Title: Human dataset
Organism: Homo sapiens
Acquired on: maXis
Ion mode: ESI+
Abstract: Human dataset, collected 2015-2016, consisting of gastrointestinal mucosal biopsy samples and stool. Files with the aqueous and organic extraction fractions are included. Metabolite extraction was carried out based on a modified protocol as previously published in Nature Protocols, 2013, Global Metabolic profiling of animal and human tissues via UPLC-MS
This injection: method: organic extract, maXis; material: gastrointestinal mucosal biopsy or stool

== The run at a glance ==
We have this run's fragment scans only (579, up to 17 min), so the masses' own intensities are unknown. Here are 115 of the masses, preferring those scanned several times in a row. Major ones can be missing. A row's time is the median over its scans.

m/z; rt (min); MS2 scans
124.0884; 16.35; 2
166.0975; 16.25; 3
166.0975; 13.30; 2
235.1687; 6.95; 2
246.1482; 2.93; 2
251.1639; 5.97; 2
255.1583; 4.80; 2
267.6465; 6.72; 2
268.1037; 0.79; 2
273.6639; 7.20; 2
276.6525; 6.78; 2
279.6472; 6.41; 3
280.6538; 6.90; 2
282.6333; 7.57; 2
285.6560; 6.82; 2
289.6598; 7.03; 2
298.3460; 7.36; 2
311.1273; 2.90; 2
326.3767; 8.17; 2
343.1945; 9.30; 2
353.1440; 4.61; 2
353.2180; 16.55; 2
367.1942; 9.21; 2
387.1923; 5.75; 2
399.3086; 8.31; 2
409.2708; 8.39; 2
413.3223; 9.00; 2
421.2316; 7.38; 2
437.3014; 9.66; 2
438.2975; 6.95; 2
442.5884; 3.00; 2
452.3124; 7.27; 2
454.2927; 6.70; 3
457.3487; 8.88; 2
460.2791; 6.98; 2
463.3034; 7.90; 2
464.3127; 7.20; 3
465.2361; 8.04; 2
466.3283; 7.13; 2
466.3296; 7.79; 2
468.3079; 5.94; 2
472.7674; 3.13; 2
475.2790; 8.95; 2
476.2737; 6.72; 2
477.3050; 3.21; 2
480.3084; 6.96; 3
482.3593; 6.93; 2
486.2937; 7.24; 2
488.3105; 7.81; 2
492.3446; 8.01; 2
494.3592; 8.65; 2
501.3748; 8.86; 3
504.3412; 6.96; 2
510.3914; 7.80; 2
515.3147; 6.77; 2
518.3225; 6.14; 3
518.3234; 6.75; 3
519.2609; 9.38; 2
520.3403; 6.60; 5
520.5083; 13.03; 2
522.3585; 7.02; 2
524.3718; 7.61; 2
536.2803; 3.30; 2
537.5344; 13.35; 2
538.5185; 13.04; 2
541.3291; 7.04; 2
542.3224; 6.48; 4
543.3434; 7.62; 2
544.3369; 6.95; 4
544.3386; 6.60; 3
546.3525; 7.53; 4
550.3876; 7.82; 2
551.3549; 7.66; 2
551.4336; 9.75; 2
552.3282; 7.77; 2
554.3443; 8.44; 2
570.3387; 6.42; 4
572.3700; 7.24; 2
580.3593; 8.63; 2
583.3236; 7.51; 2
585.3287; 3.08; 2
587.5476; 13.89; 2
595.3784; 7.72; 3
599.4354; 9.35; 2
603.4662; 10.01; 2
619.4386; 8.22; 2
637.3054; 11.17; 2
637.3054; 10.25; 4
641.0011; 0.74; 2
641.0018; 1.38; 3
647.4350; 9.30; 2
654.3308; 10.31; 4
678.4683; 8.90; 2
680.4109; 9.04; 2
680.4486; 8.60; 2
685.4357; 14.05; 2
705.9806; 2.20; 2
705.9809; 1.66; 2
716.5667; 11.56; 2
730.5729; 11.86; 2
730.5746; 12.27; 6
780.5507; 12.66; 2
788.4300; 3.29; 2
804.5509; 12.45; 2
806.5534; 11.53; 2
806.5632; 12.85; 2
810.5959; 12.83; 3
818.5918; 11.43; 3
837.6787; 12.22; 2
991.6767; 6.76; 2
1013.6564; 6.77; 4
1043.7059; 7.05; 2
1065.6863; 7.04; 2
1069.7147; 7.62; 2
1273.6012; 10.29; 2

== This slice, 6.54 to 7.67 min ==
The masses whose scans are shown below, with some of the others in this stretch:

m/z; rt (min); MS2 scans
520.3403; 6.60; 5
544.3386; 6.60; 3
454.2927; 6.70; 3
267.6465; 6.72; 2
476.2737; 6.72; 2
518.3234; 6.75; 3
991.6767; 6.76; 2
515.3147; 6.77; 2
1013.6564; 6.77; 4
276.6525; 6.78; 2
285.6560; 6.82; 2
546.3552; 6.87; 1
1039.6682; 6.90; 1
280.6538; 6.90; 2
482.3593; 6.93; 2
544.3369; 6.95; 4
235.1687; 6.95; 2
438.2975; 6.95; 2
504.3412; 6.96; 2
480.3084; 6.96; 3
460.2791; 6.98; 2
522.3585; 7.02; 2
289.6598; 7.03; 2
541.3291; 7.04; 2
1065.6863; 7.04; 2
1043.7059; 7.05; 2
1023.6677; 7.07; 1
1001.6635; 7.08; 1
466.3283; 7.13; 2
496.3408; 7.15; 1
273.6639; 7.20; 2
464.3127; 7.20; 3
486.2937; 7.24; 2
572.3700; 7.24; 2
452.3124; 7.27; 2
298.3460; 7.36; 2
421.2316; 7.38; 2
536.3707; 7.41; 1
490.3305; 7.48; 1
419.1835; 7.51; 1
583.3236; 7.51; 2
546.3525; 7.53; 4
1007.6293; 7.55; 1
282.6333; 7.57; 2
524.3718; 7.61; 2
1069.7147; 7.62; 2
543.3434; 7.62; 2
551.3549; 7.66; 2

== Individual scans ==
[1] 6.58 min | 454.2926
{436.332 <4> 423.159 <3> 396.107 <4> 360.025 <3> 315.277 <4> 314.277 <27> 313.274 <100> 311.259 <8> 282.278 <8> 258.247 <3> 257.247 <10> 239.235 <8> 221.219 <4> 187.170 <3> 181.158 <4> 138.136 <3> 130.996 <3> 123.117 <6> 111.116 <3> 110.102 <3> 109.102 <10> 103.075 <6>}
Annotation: Lipid: LPE 16:0 (C21H44NO7P, [M+H]+).
Fragment ions:
- 103.075 = C5H11O2+
- 109.102 = C8H13+
- 123.117 = C9H15+
- 239.235 = C16H31O+
- 257.247 = C16H33O2+ (C5H12NO5P lost)
- 282.278 = C18H36NO+ (C3H9O6P lost)
- 311.259 = C19H35O3+
- 313.274 = C19H37O3+ (C2H8NO4P lost)

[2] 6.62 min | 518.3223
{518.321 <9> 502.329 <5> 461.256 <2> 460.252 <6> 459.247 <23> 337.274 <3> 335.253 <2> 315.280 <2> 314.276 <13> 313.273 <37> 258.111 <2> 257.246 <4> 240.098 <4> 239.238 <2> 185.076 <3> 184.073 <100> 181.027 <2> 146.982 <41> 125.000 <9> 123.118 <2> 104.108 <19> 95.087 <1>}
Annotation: Ion formula C24H50NNaO7P+; adduct and structure open.
Fragment ions:
- 104.108 = C5H14NO+
- 146.982 = C2H5NaO4P+
- 313.273 = C19H37O3+
- 459.247 = C21H41NaO7P+ (C3H9N lost)
- 518.321 = precursor

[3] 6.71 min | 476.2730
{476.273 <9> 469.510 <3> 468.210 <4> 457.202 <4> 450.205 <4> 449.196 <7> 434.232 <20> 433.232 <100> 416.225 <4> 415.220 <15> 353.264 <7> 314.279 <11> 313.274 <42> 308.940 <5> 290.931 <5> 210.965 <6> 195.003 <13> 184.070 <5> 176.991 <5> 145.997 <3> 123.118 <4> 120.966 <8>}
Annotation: Elutes with scan 1, and the two masses fit one molecule, C21H44NO7P, as [M+H]+ there and [M+Na]+ here. [M+Na]+ of C21H44NO7P. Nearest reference: LPE 16:0; the fit is partial.
Fragment ions:
- 145.997 = C2H6NNaO3P+
- 176.991 = C3H7NaO5P+
- 195.003 = C3H9NaO6P+
- 313.274 = C19H37O3+ (C2H7NNaO4P lost)
- 353.264 = C19H38NaO4+ (C2H6NO3P lost)
- 415.220 = C19H37NaO6P+ (C2H7NO lost)
- 433.232 = C19H39NaO7P+ (C2H5N lost)
- 476.273 = precursor

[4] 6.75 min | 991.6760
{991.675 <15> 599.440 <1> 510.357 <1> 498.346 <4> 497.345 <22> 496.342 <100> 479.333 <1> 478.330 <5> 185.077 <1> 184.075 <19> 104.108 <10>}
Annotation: Ion formula C48H101N2O14P2+; adduct and structure open. Class: Glycerophospholipids.
Fragment ions:
- 104.108 = C5H14NO+
- 991.675 = precursor

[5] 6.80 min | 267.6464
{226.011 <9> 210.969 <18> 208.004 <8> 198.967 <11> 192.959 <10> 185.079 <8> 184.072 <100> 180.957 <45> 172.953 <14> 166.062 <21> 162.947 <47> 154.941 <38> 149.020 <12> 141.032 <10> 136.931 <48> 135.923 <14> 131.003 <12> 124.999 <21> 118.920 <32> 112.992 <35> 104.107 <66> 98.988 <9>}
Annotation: Unassigned.

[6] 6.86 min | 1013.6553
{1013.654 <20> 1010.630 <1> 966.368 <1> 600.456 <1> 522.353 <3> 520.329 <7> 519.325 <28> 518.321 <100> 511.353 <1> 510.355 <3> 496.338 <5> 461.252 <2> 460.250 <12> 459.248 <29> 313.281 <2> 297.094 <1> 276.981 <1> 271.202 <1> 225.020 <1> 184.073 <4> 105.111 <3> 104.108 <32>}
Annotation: Ion formula C48H100N2NaO14P2+; adduct and structure open. Class: Glycerophospholipids.
Fragment ions:
- 104.108 = C5H14NO+
- 1013.654 = precursor

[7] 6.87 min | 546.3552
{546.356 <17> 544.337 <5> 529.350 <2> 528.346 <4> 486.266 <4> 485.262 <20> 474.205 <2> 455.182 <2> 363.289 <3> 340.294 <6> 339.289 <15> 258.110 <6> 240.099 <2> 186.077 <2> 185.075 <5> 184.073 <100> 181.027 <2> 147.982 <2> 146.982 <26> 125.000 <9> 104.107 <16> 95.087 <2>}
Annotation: C28H53NO7P+; most likely C28H52NO7P as [M+H]+. No structure assigned. Class: Glycerophospholipids.
Fragment ions:
- 104.107 = C5H14NO+
- 125.000 = C2H6O4P+
- 339.289 = C21H39O3+
- 528.346 = C28H51NO6P+ (H2O lost)
- 546.356 = precursor

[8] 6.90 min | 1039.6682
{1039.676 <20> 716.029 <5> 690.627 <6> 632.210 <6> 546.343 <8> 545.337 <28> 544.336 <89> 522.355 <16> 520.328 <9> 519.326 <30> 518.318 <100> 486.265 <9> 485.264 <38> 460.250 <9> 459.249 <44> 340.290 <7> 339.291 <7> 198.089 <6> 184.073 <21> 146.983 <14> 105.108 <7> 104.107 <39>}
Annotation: Ion formula probably C52H101N2O14P2+. Another ion of the same compound would help confirm this.
Fragment ions:
- 104.107 = C5H14NO+
- 146.983 = C4H4O4P+
- 1039.676 = precursor

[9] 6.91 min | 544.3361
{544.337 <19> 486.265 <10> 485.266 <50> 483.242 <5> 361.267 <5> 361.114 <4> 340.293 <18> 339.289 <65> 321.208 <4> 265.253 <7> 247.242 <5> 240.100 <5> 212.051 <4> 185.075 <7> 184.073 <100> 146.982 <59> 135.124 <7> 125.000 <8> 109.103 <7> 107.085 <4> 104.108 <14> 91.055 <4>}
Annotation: Ion formula C26H52NNaO7P+; adduct and structure open.
Fragment ions:
- 91.055 = C7H7+
- 107.085 = C8H11+
- 146.982 = C2H5NaO4P+
- 247.242 = C18H31+
- 265.253 = C18H33O+
- 485.266 = C23H43NaO7P+ (C3H9N lost)
- 544.337 = precursor

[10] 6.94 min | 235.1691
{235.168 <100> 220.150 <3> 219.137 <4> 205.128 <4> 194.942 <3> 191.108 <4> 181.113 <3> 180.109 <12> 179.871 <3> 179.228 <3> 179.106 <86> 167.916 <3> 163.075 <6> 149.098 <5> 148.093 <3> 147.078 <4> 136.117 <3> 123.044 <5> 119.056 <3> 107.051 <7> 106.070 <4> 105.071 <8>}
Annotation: C15H23O2+; most likely C15H22O2 as [M+H]+. No structure assigned.
Fragment ions:
- 105.071 = C8H9+ (C7H14O2 lost)
- 123.044 = C7H7O2+ (C8H16 lost)
- 163.075 = C10H11O2+ (C5H12 lost)
- 179.106 = C11H15O2+ (C4H8 lost)
- 219.137 = C14H19O2+ (CH4 lost)
- 235.168 = precursor

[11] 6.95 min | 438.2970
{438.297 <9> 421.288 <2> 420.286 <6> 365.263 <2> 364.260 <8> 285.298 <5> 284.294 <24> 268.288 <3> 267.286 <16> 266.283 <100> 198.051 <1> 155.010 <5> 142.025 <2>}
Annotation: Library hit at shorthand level: LPE O-16:1 | C21H44NO6P | [M+H]+.
Fragment ions:
- 142.025 = C2H9NO4P+
- 155.010 = C3H8O5P+
- 198.051 = C5H13NO5P+
- 266.283 = C18H36N+ (C3H9O6P lost)
- 284.294 = C18H38NO+ (C3H7O5P lost)
- 364.260 = C18H39NO4P+ (C3H6O2 lost)
- 420.286 = C21H43NO5P+ (H2O lost)
- 438.297 = precursor

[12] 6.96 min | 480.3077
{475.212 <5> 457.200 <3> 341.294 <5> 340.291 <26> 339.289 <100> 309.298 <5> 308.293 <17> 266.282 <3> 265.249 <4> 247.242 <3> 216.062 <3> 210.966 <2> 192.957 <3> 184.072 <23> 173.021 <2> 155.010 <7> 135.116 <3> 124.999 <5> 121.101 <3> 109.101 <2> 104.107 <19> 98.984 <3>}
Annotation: Ion formula C23H47NO7P+; adduct and structure open. Class: Glycerophospholipids.
Fragment ions:
- 104.107 = C5H14NO+
- 124.999 = C2H6O4P+
- 155.010 = C3H8O5P+
- 308.293 = C20H38NO+ (C3H9O6P lost)
- 339.289 = C21H39O3+ (C2H8NO4P lost)

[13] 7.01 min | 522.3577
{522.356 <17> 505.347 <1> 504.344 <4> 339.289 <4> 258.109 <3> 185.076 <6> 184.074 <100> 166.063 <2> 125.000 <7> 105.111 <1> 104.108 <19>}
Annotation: Ion formula C26H53NO7P+; adduct and structure open.
Fragment ions:
- 104.108 = C5H14NO+
- 125.000 = C2H6O4P+
- 522.356 = precursor

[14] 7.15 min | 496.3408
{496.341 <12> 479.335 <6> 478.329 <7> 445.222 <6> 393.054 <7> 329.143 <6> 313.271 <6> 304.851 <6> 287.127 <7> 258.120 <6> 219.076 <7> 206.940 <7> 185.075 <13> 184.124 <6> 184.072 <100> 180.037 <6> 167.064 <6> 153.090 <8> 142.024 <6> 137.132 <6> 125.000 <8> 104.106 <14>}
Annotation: LPC 16:0, C24H50NO7P, [M+H]+; lysophosphatidylcholine by its class-specific fragments.
Fragment ions:
- 104.106 = C5H14NO+
- 125.000 = C2H6O4P+
- 137.132 = C10H17+
- 153.090 = C9H13O2+
- 219.076 = C9H16O4P+
- 313.271 = C19H37O3+ (C5H14NO4P lost)
- 478.329 = C24H49NO6P+ (H2O lost)
- 496.341 = precursor

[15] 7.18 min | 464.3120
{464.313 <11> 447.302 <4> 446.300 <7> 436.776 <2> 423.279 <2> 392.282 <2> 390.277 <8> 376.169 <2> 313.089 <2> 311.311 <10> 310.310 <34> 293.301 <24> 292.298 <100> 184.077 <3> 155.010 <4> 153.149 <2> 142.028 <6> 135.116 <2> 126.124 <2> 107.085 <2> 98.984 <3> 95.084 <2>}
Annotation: Level 3: C23H46NO6P | [M+H]+ | LPE O-18:2 or isomer.
Fragment ions:
- 155.010 = C3H8O5P+
- 292.298 = C20H38N+ (C3H9O6P lost)
- 310.310 = C20H40NO+ (C3H7O5P lost)
- 390.277 = C20H41NO4P+ (C3H6O2 lost)
- 446.300 = C23H45NO5P+ (H2O lost)
- 464.313 = precursor

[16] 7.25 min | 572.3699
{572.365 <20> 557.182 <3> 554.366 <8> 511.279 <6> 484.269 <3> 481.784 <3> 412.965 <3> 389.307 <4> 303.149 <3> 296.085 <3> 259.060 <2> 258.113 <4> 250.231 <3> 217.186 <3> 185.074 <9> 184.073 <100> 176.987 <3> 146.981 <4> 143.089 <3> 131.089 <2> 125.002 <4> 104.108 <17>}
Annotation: [M+H]+ of LPC 22:4, C30H54NO7P.
Fragment ions:
- 104.108 = C5H14NO+
- 258.113 = C15H16NO3+
- 572.365 = precursor

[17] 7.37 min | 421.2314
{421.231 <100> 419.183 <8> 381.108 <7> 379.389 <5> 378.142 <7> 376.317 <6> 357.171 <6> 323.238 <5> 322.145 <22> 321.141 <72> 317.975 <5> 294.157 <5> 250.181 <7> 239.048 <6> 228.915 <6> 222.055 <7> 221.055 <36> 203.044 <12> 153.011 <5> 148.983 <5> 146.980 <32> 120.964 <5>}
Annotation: [M+Na]+ of C18H39O7P; best candidate, uncertain: Tri(butoxyethyl)phosphate, CCCCOCCOP(=O)(OCCOCCCC)OCCOCCCC.
Chance of each structure for C18H39O7P [M+Na]+:
- Tri(butoxyethyl)phosphate, CCCCOCCOP(=O)(OCCOCCCC)OCCOCCCC (61%)
- not listed (39%)
Fragment ions:
- 146.980 = C2H5NaO4P+
- 203.044 = C6H13NaO4P+
- 221.055 = C6H15NaO5P+
- 321.141 = C12H27NaO6P+ (C6H12O lost)
- 421.231 = precursor

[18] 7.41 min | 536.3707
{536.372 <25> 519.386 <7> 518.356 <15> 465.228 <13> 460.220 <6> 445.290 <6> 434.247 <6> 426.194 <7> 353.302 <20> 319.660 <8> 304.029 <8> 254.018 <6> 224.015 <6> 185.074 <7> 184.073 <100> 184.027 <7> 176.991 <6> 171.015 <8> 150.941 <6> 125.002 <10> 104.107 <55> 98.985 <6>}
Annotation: Level 3: LPC 19:1 | C27H54NO7P | [M+H]+.
Fragment ions:
- 98.985 = H4O4P+
- 104.107 = C5H14NO+
- 353.302 = C22H41O3+ (C5H14NO4P lost)
- 518.356 = C27H53NO6P+ (H2O lost)
- 536.372 = precursor

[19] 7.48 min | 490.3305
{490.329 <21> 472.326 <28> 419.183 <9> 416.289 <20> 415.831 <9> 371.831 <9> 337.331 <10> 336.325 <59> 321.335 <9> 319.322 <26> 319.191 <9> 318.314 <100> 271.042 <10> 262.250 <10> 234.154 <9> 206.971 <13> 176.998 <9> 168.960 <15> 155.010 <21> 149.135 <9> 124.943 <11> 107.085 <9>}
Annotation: By mass alone: 107.085 C8H11+.

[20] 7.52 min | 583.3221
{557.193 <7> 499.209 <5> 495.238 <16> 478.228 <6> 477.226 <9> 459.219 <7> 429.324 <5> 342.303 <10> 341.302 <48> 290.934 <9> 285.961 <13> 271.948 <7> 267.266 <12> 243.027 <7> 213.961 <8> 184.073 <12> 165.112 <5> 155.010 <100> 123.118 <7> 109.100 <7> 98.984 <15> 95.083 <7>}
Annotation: Ion formula probably C27H52O11P+.
Fragment ions:
- 98.984 = H4O4P+
- 109.100 = C8H13+
- 155.010 = C3H8O5P+
- 165.112 = C7H17O4+
- 267.266 = C18H35O+
- 341.302 = C21H41O3+
- 495.238 = C22H40O10P+ (C5H12O lost)

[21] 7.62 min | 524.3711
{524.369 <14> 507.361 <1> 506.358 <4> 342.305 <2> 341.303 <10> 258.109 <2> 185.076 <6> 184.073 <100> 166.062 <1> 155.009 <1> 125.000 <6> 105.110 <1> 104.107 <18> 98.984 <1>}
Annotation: Fragments are those of a lysophosphatidylcholine. Mass fits LPC 18:0, C26H54NO7P, as [M+H]+.
Fragment ions:
- 104.107 = C5H14NO+
- 125.000 = C2H6O4P+
- 341.303 = C21H41O3+ (C5H14NO4P lost)
- 506.358 = C26H53NO6P+ (H2O lost)
- 524.369 = precursor

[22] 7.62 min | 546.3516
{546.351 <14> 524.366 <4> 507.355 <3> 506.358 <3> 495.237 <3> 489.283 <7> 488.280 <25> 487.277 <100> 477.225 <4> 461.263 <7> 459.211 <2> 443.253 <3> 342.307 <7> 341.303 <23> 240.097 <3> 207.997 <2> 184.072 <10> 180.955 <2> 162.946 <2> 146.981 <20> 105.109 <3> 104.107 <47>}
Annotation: Elutes with scan 21, and together they fit one molecule, C26H54NO7P, as [M+H]+ there and [M+Na]+ here. Level 3: C26H54NO7P | [M+Na]+ | LPC 18:0 or isomer. The spectrum gives chain length, not branching or attachment site.
Fragment ions:
- 104.107 = C5H14NO+
- 146.981 = C2H5NaO4P+
- 341.303 = C21H41O3+
- 443.253 = C21H41NaO6P+ (C5H13NO lost)
- 487.277 = C23H45NaO7P+ (C3H9N lost)
- 546.351 = precursor

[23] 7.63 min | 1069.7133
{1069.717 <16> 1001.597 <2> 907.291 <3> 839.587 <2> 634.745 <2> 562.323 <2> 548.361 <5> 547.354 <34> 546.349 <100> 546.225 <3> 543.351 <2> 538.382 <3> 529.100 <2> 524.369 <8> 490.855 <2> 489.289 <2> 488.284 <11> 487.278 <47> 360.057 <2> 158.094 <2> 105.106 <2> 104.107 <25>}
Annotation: Elutes with scan 21, and together they fit one molecule, C26H54NO7P, as [M+H]+ there and [2M+Na]+ here. The ion is then C52H108N2NaO14P2+.

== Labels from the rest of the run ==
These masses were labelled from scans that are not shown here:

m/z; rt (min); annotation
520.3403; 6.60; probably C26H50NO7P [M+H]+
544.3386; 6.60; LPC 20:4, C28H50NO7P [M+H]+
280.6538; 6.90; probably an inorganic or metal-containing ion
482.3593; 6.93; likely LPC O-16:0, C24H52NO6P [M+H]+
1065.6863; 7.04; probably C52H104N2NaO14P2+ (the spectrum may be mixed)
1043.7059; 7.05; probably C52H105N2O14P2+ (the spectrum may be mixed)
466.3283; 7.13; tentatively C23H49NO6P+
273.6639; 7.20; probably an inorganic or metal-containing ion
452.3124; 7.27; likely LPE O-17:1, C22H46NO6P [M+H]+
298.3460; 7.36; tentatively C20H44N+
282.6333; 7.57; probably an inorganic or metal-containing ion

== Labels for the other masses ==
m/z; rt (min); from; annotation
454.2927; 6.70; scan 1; LPE 16:0, C21H44NO7P [M+H]+
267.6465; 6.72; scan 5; unlabelled
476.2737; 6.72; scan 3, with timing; probably [M+Na]+ of the molecule that gives 454.2927 (LPE 16:0)
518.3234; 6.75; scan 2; C24H50NNaO7P+
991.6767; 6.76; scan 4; C48H101N2O14P2+
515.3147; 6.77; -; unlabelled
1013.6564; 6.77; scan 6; C48H100N2NaO14P2+
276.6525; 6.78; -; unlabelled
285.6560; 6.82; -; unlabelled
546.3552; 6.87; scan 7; probably C28H52NO7P [M+H]+
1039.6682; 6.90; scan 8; tentatively C52H101N2O14P2+
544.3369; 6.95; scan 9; C26H52NNaO7P+
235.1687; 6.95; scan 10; probably C15H22O2 [M+H]+
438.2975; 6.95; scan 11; putatively LPE O-16:1, C21H44NO6P [M+H]+
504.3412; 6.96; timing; probably [M+Na]+ of the molecule that gives 482.3593 (likely LPC O-16:0)
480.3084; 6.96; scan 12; C23H47NO7P+
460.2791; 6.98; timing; probably [M+Na]+ of the molecule that gives 438.2975 (putatively LPE O-16:1)
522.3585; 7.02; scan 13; C26H53NO7P+
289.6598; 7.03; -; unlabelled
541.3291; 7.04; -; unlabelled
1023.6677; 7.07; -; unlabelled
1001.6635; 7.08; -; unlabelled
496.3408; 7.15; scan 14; LPC 16:0, C24H50NO7P [M+H]+
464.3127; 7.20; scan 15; tentatively LPE O-18:2 or an isomer, C23H46NO6P [M+H]+
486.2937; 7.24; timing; probably [M+Na]+ of the molecule that gives 464.3127 (tentatively LPE O-18:2 or an isomer)
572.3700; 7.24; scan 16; LPC 22:4, C30H54NO7P [M+H]+
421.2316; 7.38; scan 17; tentatively Tri(butoxyethyl)phosphate, C18H39O7P [M+Na]+, usually a lab contaminant
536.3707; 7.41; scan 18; LPC 19:1, C27H54NO7P [M+H]+
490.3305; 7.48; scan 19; unlabelled
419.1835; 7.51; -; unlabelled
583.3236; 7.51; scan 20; tentatively C27H52O11P+
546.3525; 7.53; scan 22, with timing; probably [M+Na]+ of the molecule that gives 524.3718 (LPC 18:0)
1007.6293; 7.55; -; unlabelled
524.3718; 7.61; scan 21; LPC 18:0, C26H54NO7P [M+H]+
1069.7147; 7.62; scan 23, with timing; probably [2M+Na]+ of the molecule that gives 524.3718 (LPC 18:0)
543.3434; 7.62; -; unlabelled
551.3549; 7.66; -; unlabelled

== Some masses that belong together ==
- At 6.70 min, 2 masses probably come from one molecule, LPE 16:0 (C21H44NO7P): 454.2927 [M+H]+ and 476.2737 [M+Na]+.
- At 6.93 min, 2 masses probably come from one molecule, likely LPC O-16:0 (C24H52NO6P): 482.3593 [M+H]+ and 504.3412 [M+Na]+.
- At 6.95 min, 2 masses probably come from one molecule, putatively LPE O-16:1 (C21H44NO6P): 438.2975 [M+H]+ and 460.2791 [M+Na]+.
- At 7.20 min, 2 masses probably come from one molecule, tentatively LPE O-18:2 or an isomer (C23H46NO6P): 464.3127 [M+H]+ and 486.2937 [M+Na]+.
- At 7.61 min, 3 masses probably come from one molecule, LPC 18:0 (C26H54NO7P): 524.3718 [M+H]+, 546.3525 [M+Na]+ and 1069.7147 [2M+Na]+.